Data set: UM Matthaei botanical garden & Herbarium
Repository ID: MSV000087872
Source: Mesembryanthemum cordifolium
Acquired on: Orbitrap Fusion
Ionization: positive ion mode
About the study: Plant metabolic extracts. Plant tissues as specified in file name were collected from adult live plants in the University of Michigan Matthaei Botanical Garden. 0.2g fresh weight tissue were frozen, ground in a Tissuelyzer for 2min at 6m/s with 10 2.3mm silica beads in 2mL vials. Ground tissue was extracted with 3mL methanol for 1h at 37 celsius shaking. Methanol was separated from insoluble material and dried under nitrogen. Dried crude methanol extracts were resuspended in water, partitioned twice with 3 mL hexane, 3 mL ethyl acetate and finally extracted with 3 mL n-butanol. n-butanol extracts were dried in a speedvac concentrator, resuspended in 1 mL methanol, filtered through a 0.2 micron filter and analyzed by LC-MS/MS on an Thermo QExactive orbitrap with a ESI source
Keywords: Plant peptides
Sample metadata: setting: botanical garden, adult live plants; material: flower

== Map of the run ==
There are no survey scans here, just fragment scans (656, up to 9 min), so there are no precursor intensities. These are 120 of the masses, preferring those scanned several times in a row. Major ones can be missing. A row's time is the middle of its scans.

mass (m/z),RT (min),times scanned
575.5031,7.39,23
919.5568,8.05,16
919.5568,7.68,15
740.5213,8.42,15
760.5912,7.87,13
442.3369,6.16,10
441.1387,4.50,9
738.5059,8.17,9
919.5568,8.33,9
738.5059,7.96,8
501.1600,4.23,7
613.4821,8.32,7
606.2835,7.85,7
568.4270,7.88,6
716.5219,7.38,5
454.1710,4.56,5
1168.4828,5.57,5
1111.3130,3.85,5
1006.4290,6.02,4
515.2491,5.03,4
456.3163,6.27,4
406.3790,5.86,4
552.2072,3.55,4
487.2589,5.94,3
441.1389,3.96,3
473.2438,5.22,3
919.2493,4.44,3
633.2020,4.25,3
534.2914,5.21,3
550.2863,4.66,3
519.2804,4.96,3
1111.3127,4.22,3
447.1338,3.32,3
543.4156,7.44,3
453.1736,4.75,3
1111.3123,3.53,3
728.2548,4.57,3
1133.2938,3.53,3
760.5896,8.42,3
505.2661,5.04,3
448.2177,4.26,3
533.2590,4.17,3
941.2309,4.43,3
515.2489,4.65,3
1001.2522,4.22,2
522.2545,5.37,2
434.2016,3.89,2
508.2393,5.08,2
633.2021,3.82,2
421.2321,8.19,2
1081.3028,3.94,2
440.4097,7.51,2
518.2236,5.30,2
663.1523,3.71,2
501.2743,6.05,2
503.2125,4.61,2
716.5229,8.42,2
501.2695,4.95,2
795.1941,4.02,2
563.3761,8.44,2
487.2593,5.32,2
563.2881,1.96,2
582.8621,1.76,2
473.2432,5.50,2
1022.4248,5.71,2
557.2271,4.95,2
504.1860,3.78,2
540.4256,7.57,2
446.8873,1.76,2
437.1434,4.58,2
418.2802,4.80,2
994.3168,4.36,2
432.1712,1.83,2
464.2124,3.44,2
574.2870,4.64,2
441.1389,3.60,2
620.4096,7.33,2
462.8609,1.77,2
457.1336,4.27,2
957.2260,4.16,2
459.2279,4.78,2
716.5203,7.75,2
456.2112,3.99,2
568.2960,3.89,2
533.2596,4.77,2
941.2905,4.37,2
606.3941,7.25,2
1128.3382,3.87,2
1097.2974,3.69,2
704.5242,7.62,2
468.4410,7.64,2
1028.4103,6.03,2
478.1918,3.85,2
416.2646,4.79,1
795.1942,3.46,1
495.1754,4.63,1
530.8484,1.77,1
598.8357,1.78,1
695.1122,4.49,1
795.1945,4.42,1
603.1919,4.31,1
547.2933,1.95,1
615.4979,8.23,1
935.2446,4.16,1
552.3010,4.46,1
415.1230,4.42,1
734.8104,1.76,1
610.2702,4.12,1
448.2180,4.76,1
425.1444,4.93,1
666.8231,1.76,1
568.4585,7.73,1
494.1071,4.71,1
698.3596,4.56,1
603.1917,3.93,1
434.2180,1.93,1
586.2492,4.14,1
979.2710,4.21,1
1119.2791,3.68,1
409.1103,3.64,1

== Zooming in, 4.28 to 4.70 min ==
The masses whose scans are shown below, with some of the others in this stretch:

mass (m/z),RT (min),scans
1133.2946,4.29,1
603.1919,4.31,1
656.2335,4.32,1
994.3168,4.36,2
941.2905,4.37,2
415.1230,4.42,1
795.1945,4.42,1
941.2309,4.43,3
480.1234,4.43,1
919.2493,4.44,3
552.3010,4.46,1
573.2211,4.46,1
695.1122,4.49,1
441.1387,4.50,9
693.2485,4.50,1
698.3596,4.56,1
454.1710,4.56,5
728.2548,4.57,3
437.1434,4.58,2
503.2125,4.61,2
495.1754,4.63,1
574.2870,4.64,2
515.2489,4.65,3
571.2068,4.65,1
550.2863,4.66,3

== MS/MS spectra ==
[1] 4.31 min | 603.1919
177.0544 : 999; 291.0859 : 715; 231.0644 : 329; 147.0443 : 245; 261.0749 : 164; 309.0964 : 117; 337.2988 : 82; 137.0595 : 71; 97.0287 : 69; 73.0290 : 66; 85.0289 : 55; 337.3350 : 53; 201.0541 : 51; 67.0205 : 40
Best ion formula, uncertain: C26H35O16+. Estimated probability 0.83.
Peak assignments:
73.0290 C3H5O2+
85.0289 C4H5O2+
97.0287 C5H5O2+
137.0595 C8H9O2+
147.0443 C9H7O2+
177.0544 C10H9O3+
201.0541 C12H9O3+
231.0644 C13H11O4+
261.0749 C14H13O5+
291.0859 C15H15O6+
309.0964 C15H17O7+

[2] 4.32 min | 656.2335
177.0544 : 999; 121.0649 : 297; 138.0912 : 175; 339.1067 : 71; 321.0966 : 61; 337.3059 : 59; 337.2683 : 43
Best ion formula, uncertain: C33H38NO13+. Estimated probability 0.75.
Peak assignments:
121.0649 C8H9O+
177.0544 C10H9O3+
321.0966 C16H17O7+
339.1067 C16H19O8+

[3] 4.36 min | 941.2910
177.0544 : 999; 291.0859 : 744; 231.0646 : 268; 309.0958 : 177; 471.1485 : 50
Best ion formula, uncertain: C42H53O24+. Estimated probability 0.54.
Peak assignments:
177.0544 C10H9O3+
231.0646 C13H11O4+
291.0859 C15H15O6+
309.0958 C15H17O7+
471.1485 C21H27O12+

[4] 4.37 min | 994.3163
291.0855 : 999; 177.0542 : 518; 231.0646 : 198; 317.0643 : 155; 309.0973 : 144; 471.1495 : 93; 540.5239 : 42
Best ion formula, uncertain: C45H56NO24+. Another ion of the same compound would help confirm this. Estimated probability 0.64.
Peak assignments:
177.0542 C10H9O3+
231.0646 C13H11O4+
291.0855 C15H15O6+
309.0973 C15H17O7+
317.0643 C16H13O7+
471.1495 C21H27O12+

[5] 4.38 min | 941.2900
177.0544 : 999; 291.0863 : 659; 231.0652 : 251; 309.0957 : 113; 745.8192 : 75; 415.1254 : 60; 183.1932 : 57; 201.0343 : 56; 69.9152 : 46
Best ion formula, uncertain: C42H53O24+. Estimated probability 0.54.
Peak assignments:
177.0544 C10H9O3+
231.0652 C13H11O4+
291.0863 C15H15O6+
309.0957 C15H17O7+
415.1254 C18H23O11+

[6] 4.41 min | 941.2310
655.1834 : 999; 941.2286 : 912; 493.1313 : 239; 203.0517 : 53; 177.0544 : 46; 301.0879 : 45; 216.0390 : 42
Tentatively CC1OC(Oc2c(-c3ccc(O)c(O)c3)oc3cc(O)cc(O)c3c2=O)C(OC2OC(CO)C(O)C(O)C2O)C(OC2OC(COC(=O)C=Cc3ccc(O)cc3)C(O)C(O)C2O)C1O or a related isomer (C42H46O23, [M+Na]+). Estimated probability 0.50. Likely class: Flavonoids.
Peak assignments:
177.0544 C10H9O3+
941.2286 precursor

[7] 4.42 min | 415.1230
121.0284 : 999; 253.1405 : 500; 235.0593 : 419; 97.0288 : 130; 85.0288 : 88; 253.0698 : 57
Ion formula C18H23O11+; adduct and structure open. Estimated probability 0.91.
Peak assignments:
85.0288 C4H5O2+
97.0288 C5H5O2+
121.0284 C7H5O2+
235.0593 C12H11O5+ loss of C6H12O6
253.0698 C12H13O6+ loss of C6H10O5

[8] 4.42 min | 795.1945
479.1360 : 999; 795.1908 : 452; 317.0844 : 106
Likely formula C33H40O21 ([M+Na]+, ion C33H40NaO21+). Estimated probability 0.74. Likely class: Flavonoids.
Candidates for C33H40O21 [M+Na]+, with the chance of each:
0.06 COc1cc(-c2oc3cc(O)cc(O)c3c(=O)c2OC2OC(CO)C(O)C(OC3OC(CO)C(O)C(O)C3O)C2OC2OCC(O)C(O)C2O)ccc1O
0.05 COc1cc(-c2oc3cc(OC4OC(CO)C(O)C(O)C4OC4OC(CO)C(O)C(OC5OCC(O)C(O)C5O)C4O)cc(O)c3c(=O)c2O)ccc1O (in silico)
0.89 not listed
Peak assignments:
317.0844 C11H18NaO9+
795.1908 precursor

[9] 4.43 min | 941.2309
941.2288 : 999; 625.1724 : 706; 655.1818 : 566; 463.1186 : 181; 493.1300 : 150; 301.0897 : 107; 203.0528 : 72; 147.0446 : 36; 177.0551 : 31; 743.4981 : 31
Best ion formula, uncertain: C42H46NaO23+. Estimated probability 0.61.
Peak assignments:
147.0446 C9H7O2+
177.0551 C10H9O3+
203.0528 C6H12NaO6+
301.0897 C11H18NaO8+
463.1186 C29H19O6+
941.2288 precursor

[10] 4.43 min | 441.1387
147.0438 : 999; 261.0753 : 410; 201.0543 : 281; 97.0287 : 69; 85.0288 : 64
Best ion formula, uncertain: C20H25O11+. Estimated probability 0.83.
Peak assignments:
85.0288 C4H5O2+
97.0287 C5H5O2+
147.0438 C9H7O2+
201.0543 C12H9O3+
261.0753 C14H13O5+ loss of C6H12O6

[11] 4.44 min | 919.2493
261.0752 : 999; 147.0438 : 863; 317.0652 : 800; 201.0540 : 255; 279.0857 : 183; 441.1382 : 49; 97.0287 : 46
Elutes with scan 6, and the two masses fit one molecule, C42H46O23, as [M+Na]+ there and [M+H]+ here. That would make the ion C42H47O23+.
Peak assignments:
97.0287 C5H5O2+
147.0438 C9H7O2+
201.0540 C12H9O3+
261.0752 C14H13O5+
279.0857 C14H15O6+
317.0652 C16H13O7+
441.1382 C20H25O11+

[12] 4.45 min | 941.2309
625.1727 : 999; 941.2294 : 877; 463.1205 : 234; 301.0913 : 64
Best ion formula, uncertain: C42H46NaO23+. Estimated probability 0.70. Likely class: Flavonoids.

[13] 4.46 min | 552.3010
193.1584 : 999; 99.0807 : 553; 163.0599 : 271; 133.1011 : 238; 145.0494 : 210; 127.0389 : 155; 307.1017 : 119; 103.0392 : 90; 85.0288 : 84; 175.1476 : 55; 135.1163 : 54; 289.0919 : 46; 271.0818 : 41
Likely formula C25H42O12 ([M+NH4]+, ion C25H46NO12+). Estimated probability 0.96.
Peak assignments:
85.0288 C4H5O2+
99.0807 C6H11O+
103.0392 C4H7O3+
127.0389 C6H7O3+
133.1011 C10H13+
135.1163 C10H15+
145.0494 C6H9O4+
163.0599 C6H11O5+
175.1476 C13H19+
193.1584 C13H21O+
271.0818 C12H15O7+
289.0919 C12H17O8+
307.1017 C12H19O9+

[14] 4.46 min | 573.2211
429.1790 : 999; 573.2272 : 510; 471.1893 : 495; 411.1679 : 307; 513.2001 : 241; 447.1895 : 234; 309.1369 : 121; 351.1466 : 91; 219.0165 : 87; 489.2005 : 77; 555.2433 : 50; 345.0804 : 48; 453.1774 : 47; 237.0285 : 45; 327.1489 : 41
Formula candidates: C30H34N2NaO8+, score 0.14. Precursor loses C2H4O2 to 513.2001, C6H10O5 to 411.1679.

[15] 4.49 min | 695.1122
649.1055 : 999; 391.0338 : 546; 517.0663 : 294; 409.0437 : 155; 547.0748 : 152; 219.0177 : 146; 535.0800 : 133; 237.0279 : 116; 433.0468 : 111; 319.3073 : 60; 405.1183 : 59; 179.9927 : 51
Formula candidates: C30H28KN2O15+, score 0.16. Precursor loses CH2O2 to 649.1055.

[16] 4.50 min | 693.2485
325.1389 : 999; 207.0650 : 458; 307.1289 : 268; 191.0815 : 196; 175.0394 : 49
Best ion formula, uncertain: C32H41N2O15+. Estimated probability 0.57.
Peak assignments:
175.0394 C10H7O3+
191.0815 C10H11N2O2+
207.0650 C11H11O4+
307.1289 C15H19N2O5+
325.1389 C15H21N2O6+

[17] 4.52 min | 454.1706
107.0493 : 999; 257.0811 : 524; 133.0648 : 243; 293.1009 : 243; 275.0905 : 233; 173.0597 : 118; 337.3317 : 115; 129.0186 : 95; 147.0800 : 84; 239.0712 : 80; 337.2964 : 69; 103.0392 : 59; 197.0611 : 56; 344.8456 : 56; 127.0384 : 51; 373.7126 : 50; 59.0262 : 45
Likely formula C21H24O10 ([M+NH4]+, ion C21H28NO10+). Estimated probability 0.99.
Peak assignments:
103.0392 C4H7O3+
107.0493 C7H7O+
127.0384 C6H7O3+
129.0186 C5H5O4+
133.0648 C9H9O+
147.0800 C10H11O+
173.0597 C11H9O2+
239.0712 C15H11O3+
257.0811 C15H13O4+ loss of C6H15NO6
275.0905 C15H15O5+ loss of C6H13NO5
293.1009 C15H17O6+ loss of C6H11NO4

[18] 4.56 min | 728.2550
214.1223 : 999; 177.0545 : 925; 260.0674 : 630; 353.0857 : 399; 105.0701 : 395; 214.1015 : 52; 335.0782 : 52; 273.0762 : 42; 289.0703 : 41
Formula candidates: C36H42NO15+, score 0.39. By mass alone: 105.0701 C8H9+.

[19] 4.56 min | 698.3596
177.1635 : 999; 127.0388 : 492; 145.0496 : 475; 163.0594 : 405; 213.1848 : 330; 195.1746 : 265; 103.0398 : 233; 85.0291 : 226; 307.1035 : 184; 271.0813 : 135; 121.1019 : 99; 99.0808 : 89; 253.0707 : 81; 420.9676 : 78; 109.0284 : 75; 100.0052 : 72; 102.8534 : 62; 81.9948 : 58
Likely formula C31H52O16 ([M+NH4]+, ion C31H56NO16+). Estimated probability 0.98.
Peak assignments:
85.0291 C4H5O2+
99.0808 C6H11O+
103.0398 C4H7O3+
109.0284 C6H5O2+
121.1019 C9H13+
127.0388 C6H7O3+
145.0496 C6H9O4+
163.0594 C6H11O5+
177.1635 C13H21+
195.1746 C13H23O+
213.1848 C13H25O2+
253.0707 C12H13O6+
271.0813 C12H15O7+
307.1035 C12H19O9+

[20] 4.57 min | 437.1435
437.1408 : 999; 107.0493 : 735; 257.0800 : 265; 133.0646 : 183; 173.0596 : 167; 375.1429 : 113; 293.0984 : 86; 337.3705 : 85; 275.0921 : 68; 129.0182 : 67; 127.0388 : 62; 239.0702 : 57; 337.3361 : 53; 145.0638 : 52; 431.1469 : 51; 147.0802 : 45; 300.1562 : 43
Elutes with scan 17, and together they fit one molecule, C21H24O10, as [M+NH4]+ there and [M+H]+ here. Without that clue: Formula candidates: C15H26N4O9P+, score 0.24. Precursor loses C6H12O6 to 257.0800. By mass alone: 107.0493 C7H7O+.

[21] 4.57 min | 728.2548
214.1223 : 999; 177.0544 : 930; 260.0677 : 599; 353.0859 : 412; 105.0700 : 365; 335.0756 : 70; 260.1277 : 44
Formula candidates: C36H42NO15+, score 0.45. By mass alone: 105.0700 C8H9+.

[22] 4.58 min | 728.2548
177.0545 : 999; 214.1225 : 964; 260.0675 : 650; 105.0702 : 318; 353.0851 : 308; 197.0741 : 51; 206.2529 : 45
Formula candidates: C28H46N3O17S+, score 0.68; C36H42NO15+, score 0.32. The first would be C28H45N3O17S as [M+H]+. Under C28H46N3O17S+: fragment formulas: 260.0675 C12H10N3O4+, 214.1225 C14H16NO+, 197.0741 C9H13N2OS+, 177.0545 C10H9O3+, 105.0702 C8H9+.

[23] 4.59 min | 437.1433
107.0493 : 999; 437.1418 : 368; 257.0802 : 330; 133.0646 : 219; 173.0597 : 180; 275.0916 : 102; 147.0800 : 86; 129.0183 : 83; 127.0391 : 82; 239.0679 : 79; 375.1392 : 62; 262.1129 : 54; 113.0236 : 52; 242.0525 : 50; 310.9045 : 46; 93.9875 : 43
Comes out with scan 17, and together they fit one molecule, C21H24O10, as [M+NH4]+ there and [M+H]+ here. That would make the ion C21H25O10+.
Peak assignments:
107.0493 C7H7O+
113.0236 C5H5O3+
127.0391 C6H7O3+
129.0183 C5H5O4+
133.0646 C9H9O+
147.0800 C10H11O+
173.0597 C11H9O2+
257.0802 C15H13O4+ loss of C6H12O6
275.0916 C15H15O5+ loss of C6H10O5
437.1418 precursor

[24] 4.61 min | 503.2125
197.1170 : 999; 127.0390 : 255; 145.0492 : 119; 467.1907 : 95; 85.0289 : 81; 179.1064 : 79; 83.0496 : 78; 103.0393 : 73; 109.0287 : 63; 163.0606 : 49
Likely formula C23H34O12 ([M+H]+, ion C23H35O12+). Estimated probability 0.89. Likely class: Saccharolipids.
Peak assignments:
83.0496 C5H7O+
85.0289 C4H5O2+
103.0393 C4H7O3+
109.0287 C6H5O2+
127.0390 C6H7O3+
145.0492 C6H9O4+
163.0606 C6H11O5+
179.1064 C11H15O2+
197.1170 C11H17O3+
467.1907 C23H31O10+ loss of 2 H2O

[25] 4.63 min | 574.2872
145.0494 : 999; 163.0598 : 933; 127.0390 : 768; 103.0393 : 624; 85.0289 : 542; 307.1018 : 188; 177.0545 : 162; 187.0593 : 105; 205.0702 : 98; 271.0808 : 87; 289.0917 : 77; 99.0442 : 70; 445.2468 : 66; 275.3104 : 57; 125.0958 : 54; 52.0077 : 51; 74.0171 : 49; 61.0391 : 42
Likely formula C27H40O12 ([M+NH4]+, ion C27H44NO12+). Estimated probability 0.97.
Peak assignments:
85.0289 C4H5O2+
99.0442 C5H7O2+
103.0393 C4H7O3+
125.0958 C8H13O+
127.0390 C6H7O3+
145.0494 C6H9O4+
163.0598 C6H11O5+
177.0545 C10H9O3+
187.0593 C8H11O5+
205.0702 C8H13O6+
271.0808 C12H15O7+
289.0917 C12H17O8+
307.1018 C12H19O9+

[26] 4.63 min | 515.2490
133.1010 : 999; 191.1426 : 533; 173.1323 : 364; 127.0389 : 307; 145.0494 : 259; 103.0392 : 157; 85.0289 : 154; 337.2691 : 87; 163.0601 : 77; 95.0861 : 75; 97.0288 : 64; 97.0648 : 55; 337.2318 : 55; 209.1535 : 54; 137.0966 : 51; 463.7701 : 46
Likely formula C25H38O11 ([M+H]+, ion C25H39O11+). This scan alone may not settle the call. Estimated probability 0.75.
Candidates for C25H38O11 [M+H]+, with the chance of each:
0.07 CC1=CC(=O)CC(C)(C)C1C=CC(C)OC1OC(CO)C(O)C(OC(=O)CC(C)(O)CC(=O)O)C1O (in silico)
0.07 CC1=CC(=O)CC(C)(C)C1C=CC(C)OC1OC(COC(=O)CC(C)(O)CC(=O)O)C(O)C(O)C1O (in silico)
0.86 not listed
Peak assignments:
85.0289 C4H5O2+
95.0861 C7H11+
97.0288 C5H5O2+
97.0648 C6H9O+
103.0392 C4H7O3+
127.0389 C6H7O3+
133.1010 C10H13+
137.0966 C9H13O+
145.0494 C6H9O4+
163.0601 C6H11O5+
173.1323 C13H17+
191.1426 C13H19O+
209.1535 C13H21O2+

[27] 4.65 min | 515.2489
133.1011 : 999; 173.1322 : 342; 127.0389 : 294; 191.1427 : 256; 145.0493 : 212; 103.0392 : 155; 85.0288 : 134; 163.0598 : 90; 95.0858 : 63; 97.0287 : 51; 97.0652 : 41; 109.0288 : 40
Best ion formula, uncertain: C25H39O11+. This scan alone may not settle the call. Estimated probability 0.84.
Candidates for C25H38O11 [M+H]+, with the chance of each:
0.07 CC1=CC(=O)CC(C)(C)C1C=CC(C)OC1OC(CO)C(O)C(OC(=O)CC(C)(O)CC(=O)O)C1O (in silico)
0.07 CC1=CC(=O)CC(C)(C)C1C=CC(C)OC1OC(COC(=O)CC(C)(O)CC(=O)O)C(O)C(O)C1O (in silico)
0.86 not listed
Peak assignments:
85.0288 C4H5O2+
95.0858 C7H11+
97.0287 C5H5O2+
97.0652 C6H9O+
103.0392 C4H7O3+
109.0288 C6H5O2+
127.0389 C6H7O3+
133.1011 C10H13+
145.0493 C6H9O4+
163.0598 C6H11O5+
173.1322 C13H17+
191.1427 C13H19O+

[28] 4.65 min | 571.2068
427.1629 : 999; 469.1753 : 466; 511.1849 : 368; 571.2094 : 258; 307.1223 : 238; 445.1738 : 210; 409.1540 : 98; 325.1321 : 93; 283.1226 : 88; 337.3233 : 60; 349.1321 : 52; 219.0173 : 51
Formula candidates: C32H31N2O8+, score 0.17. Precursor loses C2H4O2 to 511.1849.

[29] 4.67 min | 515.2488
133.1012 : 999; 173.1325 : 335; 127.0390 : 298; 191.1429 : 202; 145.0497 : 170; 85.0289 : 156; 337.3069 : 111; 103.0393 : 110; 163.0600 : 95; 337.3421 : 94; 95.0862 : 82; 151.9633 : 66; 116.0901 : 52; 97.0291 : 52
Likely formula C25H38O11 ([M+H]+, ion C25H39O11+). This scan alone may not settle the call. Estimated probability 0.73.
Candidates for C25H38O11 [M+H]+, with the chance of each:
0.07 CC1=CC(=O)CC(C)(C)C1C=CC(C)OC1OC(CO)C(O)C(OC(=O)CC(C)(O)CC(=O)O)C1O (in silico)
0.07 CC1=CC(=O)CC(C)(C)C1C=CC(C)OC1OC(COC(=O)CC(C)(O)CC(=O)O)C(O)C(O)C1O (in silico)
0.86 not listed
Peak assignments:
85.0289 C4H5O2+
95.0862 C7H11+
97.0291 C5H5O2+
103.0393 C4H7O3+
127.0390 C6H7O3+
133.1012 C10H13+
145.0497 C6H9O4+
163.0600 C6H11O5+
173.1325 C13H17+
191.1429 C13H19O+

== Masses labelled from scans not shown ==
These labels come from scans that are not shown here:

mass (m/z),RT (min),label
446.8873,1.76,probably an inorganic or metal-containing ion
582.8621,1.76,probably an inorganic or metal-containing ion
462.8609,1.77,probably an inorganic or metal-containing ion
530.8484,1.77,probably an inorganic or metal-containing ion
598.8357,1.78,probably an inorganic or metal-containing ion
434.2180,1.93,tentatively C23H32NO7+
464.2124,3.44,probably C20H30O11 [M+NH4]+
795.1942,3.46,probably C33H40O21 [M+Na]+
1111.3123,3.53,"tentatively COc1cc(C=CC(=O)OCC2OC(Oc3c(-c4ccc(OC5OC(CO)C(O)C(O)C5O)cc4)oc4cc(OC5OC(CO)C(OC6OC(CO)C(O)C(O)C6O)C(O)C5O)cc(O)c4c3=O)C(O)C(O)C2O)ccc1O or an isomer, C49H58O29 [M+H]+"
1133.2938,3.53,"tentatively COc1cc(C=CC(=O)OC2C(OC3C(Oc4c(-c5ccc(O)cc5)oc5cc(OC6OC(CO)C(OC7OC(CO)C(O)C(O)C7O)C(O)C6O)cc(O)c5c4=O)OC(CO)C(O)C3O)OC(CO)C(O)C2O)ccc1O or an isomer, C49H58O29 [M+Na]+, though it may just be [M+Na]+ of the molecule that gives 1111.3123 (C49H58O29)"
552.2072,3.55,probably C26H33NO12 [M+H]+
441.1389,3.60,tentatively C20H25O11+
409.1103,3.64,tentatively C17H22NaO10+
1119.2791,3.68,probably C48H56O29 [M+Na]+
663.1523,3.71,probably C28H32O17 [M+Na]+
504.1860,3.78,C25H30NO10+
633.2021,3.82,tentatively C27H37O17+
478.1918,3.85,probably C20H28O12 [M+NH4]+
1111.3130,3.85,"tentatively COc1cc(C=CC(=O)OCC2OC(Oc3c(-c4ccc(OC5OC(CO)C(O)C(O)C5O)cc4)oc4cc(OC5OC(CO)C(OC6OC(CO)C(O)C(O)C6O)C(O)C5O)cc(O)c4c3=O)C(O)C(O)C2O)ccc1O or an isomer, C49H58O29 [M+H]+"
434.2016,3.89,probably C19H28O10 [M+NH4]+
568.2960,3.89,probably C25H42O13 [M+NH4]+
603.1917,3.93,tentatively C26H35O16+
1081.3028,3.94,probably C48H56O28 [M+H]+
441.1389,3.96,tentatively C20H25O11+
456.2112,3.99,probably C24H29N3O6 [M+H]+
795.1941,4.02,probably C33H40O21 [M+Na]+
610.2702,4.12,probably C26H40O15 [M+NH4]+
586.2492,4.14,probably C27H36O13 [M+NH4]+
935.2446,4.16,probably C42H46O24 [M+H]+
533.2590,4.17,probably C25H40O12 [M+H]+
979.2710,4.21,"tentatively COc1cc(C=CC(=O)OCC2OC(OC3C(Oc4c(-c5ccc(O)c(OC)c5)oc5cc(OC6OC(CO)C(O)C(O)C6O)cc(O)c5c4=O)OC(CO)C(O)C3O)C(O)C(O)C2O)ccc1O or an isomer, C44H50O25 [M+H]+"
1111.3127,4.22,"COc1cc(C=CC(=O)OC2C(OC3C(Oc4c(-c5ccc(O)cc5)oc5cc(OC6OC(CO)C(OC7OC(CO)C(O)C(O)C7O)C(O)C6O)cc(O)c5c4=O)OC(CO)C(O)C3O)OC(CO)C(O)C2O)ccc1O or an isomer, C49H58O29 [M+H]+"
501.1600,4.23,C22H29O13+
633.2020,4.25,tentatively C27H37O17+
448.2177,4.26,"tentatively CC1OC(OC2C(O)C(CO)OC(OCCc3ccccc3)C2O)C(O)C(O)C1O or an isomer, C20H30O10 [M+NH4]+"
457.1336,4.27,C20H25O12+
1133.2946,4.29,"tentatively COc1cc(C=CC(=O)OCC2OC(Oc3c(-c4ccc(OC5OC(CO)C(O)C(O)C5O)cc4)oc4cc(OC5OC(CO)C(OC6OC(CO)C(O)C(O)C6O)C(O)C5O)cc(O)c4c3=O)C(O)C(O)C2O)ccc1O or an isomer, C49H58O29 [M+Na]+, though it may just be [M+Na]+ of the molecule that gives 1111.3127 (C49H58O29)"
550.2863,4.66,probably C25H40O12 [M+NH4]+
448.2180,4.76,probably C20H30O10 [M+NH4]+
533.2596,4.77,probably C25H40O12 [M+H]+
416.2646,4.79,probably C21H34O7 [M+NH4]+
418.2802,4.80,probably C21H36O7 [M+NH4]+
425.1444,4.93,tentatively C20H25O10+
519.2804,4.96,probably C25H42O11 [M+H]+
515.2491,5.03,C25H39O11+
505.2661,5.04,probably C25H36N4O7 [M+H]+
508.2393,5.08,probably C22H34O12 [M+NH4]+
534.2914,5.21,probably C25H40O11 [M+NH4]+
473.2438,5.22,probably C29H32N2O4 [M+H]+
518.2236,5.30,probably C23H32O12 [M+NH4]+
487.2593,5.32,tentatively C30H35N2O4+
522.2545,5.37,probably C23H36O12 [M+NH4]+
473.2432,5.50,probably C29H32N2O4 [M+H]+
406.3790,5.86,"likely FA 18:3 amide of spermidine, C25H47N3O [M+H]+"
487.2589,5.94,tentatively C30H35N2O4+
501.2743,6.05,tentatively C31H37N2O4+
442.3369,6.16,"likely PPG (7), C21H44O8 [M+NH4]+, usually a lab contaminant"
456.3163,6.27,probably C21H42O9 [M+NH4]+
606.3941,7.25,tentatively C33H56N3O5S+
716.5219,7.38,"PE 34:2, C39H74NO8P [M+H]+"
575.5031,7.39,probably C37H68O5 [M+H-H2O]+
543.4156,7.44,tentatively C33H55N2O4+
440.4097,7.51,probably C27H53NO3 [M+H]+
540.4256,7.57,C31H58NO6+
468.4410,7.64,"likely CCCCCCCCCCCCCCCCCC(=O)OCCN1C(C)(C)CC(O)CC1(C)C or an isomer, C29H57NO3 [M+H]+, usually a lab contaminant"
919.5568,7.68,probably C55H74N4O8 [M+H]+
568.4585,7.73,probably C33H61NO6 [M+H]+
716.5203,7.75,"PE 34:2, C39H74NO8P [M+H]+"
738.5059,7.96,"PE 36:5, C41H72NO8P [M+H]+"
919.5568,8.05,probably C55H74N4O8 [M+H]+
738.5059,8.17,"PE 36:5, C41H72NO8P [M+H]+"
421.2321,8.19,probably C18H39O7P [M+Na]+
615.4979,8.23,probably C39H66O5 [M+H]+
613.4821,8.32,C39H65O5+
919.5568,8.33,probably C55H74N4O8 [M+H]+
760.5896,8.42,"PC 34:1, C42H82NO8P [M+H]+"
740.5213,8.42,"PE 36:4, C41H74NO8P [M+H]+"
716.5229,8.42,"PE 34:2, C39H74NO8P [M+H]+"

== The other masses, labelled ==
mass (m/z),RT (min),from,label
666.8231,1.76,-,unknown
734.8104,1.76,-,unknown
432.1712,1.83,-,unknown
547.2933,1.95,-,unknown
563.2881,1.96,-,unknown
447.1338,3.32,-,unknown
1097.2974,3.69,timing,probably [M+H]+ of the molecule that gives 1119.2791 (C48H56O29)
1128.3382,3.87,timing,probably [M+NH4]+ of the molecule that gives 1111.3130 (C49H58O29)
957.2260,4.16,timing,probably [M+Na]+ of the molecule that gives 935.2446 (C42H46O24)
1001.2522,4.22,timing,probably [M+Na]+ of the molecule that gives 979.2710 (C44H50O25)
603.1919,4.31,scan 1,tentatively C26H35O16+
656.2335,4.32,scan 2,tentatively C33H38NO13+
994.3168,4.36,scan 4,tentatively C45H56NO24+
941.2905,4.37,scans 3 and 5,tentatively C42H53O24+
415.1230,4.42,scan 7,C18H23O11+
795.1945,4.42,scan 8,probably C33H40O21 [M+Na]+
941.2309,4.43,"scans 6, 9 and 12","tentatively CC1OC(Oc2c(-c3ccc(O)c(O)c3)oc3cc(O)cc(O)c3c2=O)C(OC2OC(CO)C(O)C(O)C2O)C(OC2OC(COC(=O)C=Cc3ccc(O)cc3)C(O)C(O)C2O)C1O or an isomer, C42H46O23 [M+Na]+"
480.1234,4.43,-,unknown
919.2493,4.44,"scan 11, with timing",probably [M+H]+ of the molecule that gives 941.2309 (C42H46O23)
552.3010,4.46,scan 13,probably C25H42O12 [M+NH4]+
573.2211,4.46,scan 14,unknown
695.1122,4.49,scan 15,unknown
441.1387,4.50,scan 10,tentatively C20H25O11+
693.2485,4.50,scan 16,tentatively C32H41N2O15+
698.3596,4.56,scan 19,probably C31H52O16 [M+NH4]+
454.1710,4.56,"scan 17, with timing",probably [M+NH4]+ of the molecule that gives 437.1434 (C21H24O10)
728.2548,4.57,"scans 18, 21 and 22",unknown
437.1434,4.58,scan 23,probably C21H24O10 [M+H]+
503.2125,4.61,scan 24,probably C23H34O12 [M+H]+
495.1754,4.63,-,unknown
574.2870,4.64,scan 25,probably C27H40O12 [M+NH4]+
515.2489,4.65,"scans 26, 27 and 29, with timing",probably [M+H-H2O]+ of the molecule that gives 550.2863 (C25H40O12)
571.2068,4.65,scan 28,unknown
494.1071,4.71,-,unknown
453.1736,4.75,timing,probably [M+Na]+ of the molecule that gives 448.2180 (C20H30O10)
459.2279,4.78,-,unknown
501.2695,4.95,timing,probably [M+H-H2O]+ of the molecule that gives 519.2804 (C25H42O11)
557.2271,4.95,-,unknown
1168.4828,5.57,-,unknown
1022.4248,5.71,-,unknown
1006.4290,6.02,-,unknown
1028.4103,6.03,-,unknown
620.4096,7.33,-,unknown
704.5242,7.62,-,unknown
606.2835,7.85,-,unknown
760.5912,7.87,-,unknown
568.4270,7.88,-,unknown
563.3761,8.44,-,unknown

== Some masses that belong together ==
- At 3.68 min, 2 masses probably come from one molecule, C48H56O29: 1119.2791 [M+Na]+ and 1097.2974 [M+H]+.
- At 3.85 min, 2 masses probably come from one molecule, tentatively COc1cc(C=CC(=O)OCC2OC(Oc3c(-c4ccc(OC5OC(CO)C(O)C(O)C5O)cc4)oc4cc(OC5OC(CO)C(OC6OC(CO)C(O)C(O)C6O)C(O)C5O)cc(O)c4c3=O)C(O)C(O)C2O)ccc1O or an isomer (C49H58O29): 1111.3130 [M+H]+ and 1128.3382 [M+NH4]+.
- At 4.16 min, 2 masses probably come from one molecule, C42H46O24: 935.2446 [M+H]+ and 957.2260 [M+Na]+.
- At 4.21 min, 2 masses probably come from one molecule, tentatively COc1cc(C=CC(=O)OCC2OC(OC3C(Oc4c(-c5ccc(O)c(OC)c5)oc5cc(OC6OC(CO)C(O)C(O)C6O)cc(O)c5c4=O)OC(CO)C(O)C3O)C(O)C(O)C2O)ccc1O or an isomer (C44H50O25): 979.2710 [M+H]+ and 1001.2522 [M+Na]+.
- At 4.43 min, 2 masses probably come from one molecule, tentatively CC1OC(Oc2c(-c3ccc(O)c(O)c3)oc3cc(O)cc(O)c3c2=O)C(OC2OC(CO)C(O)C(O)C2O)C(OC2OC(COC(=O)C=Cc3ccc(O)cc3)C(O)C(O)C2O)C1O or an isomer (C42H46O23): 941.2309 [M+Na]+ and 919.2493 [M+H]+.
- At 4.58 min, 2 masses probably come from one molecule, C21H24O10: 437.1434 [M+H]+ and 454.1710 [M+NH4]+.
- At 4.66 min, 2 masses probably come from one molecule, C25H40O12: 550.2863 [M+NH4]+ and 515.2489 [M+H-H2O]+.
- At 4.76 min, 2 masses probably come from one molecule, C20H30O10: 448.2180 [M+NH4]+ and 453.1736 [M+Na]+.
- At 4.96 min, 2 masses probably come from one molecule, C25H42O11: 519.2804 [M+H]+ and 501.2695 [M+H-H2O]+.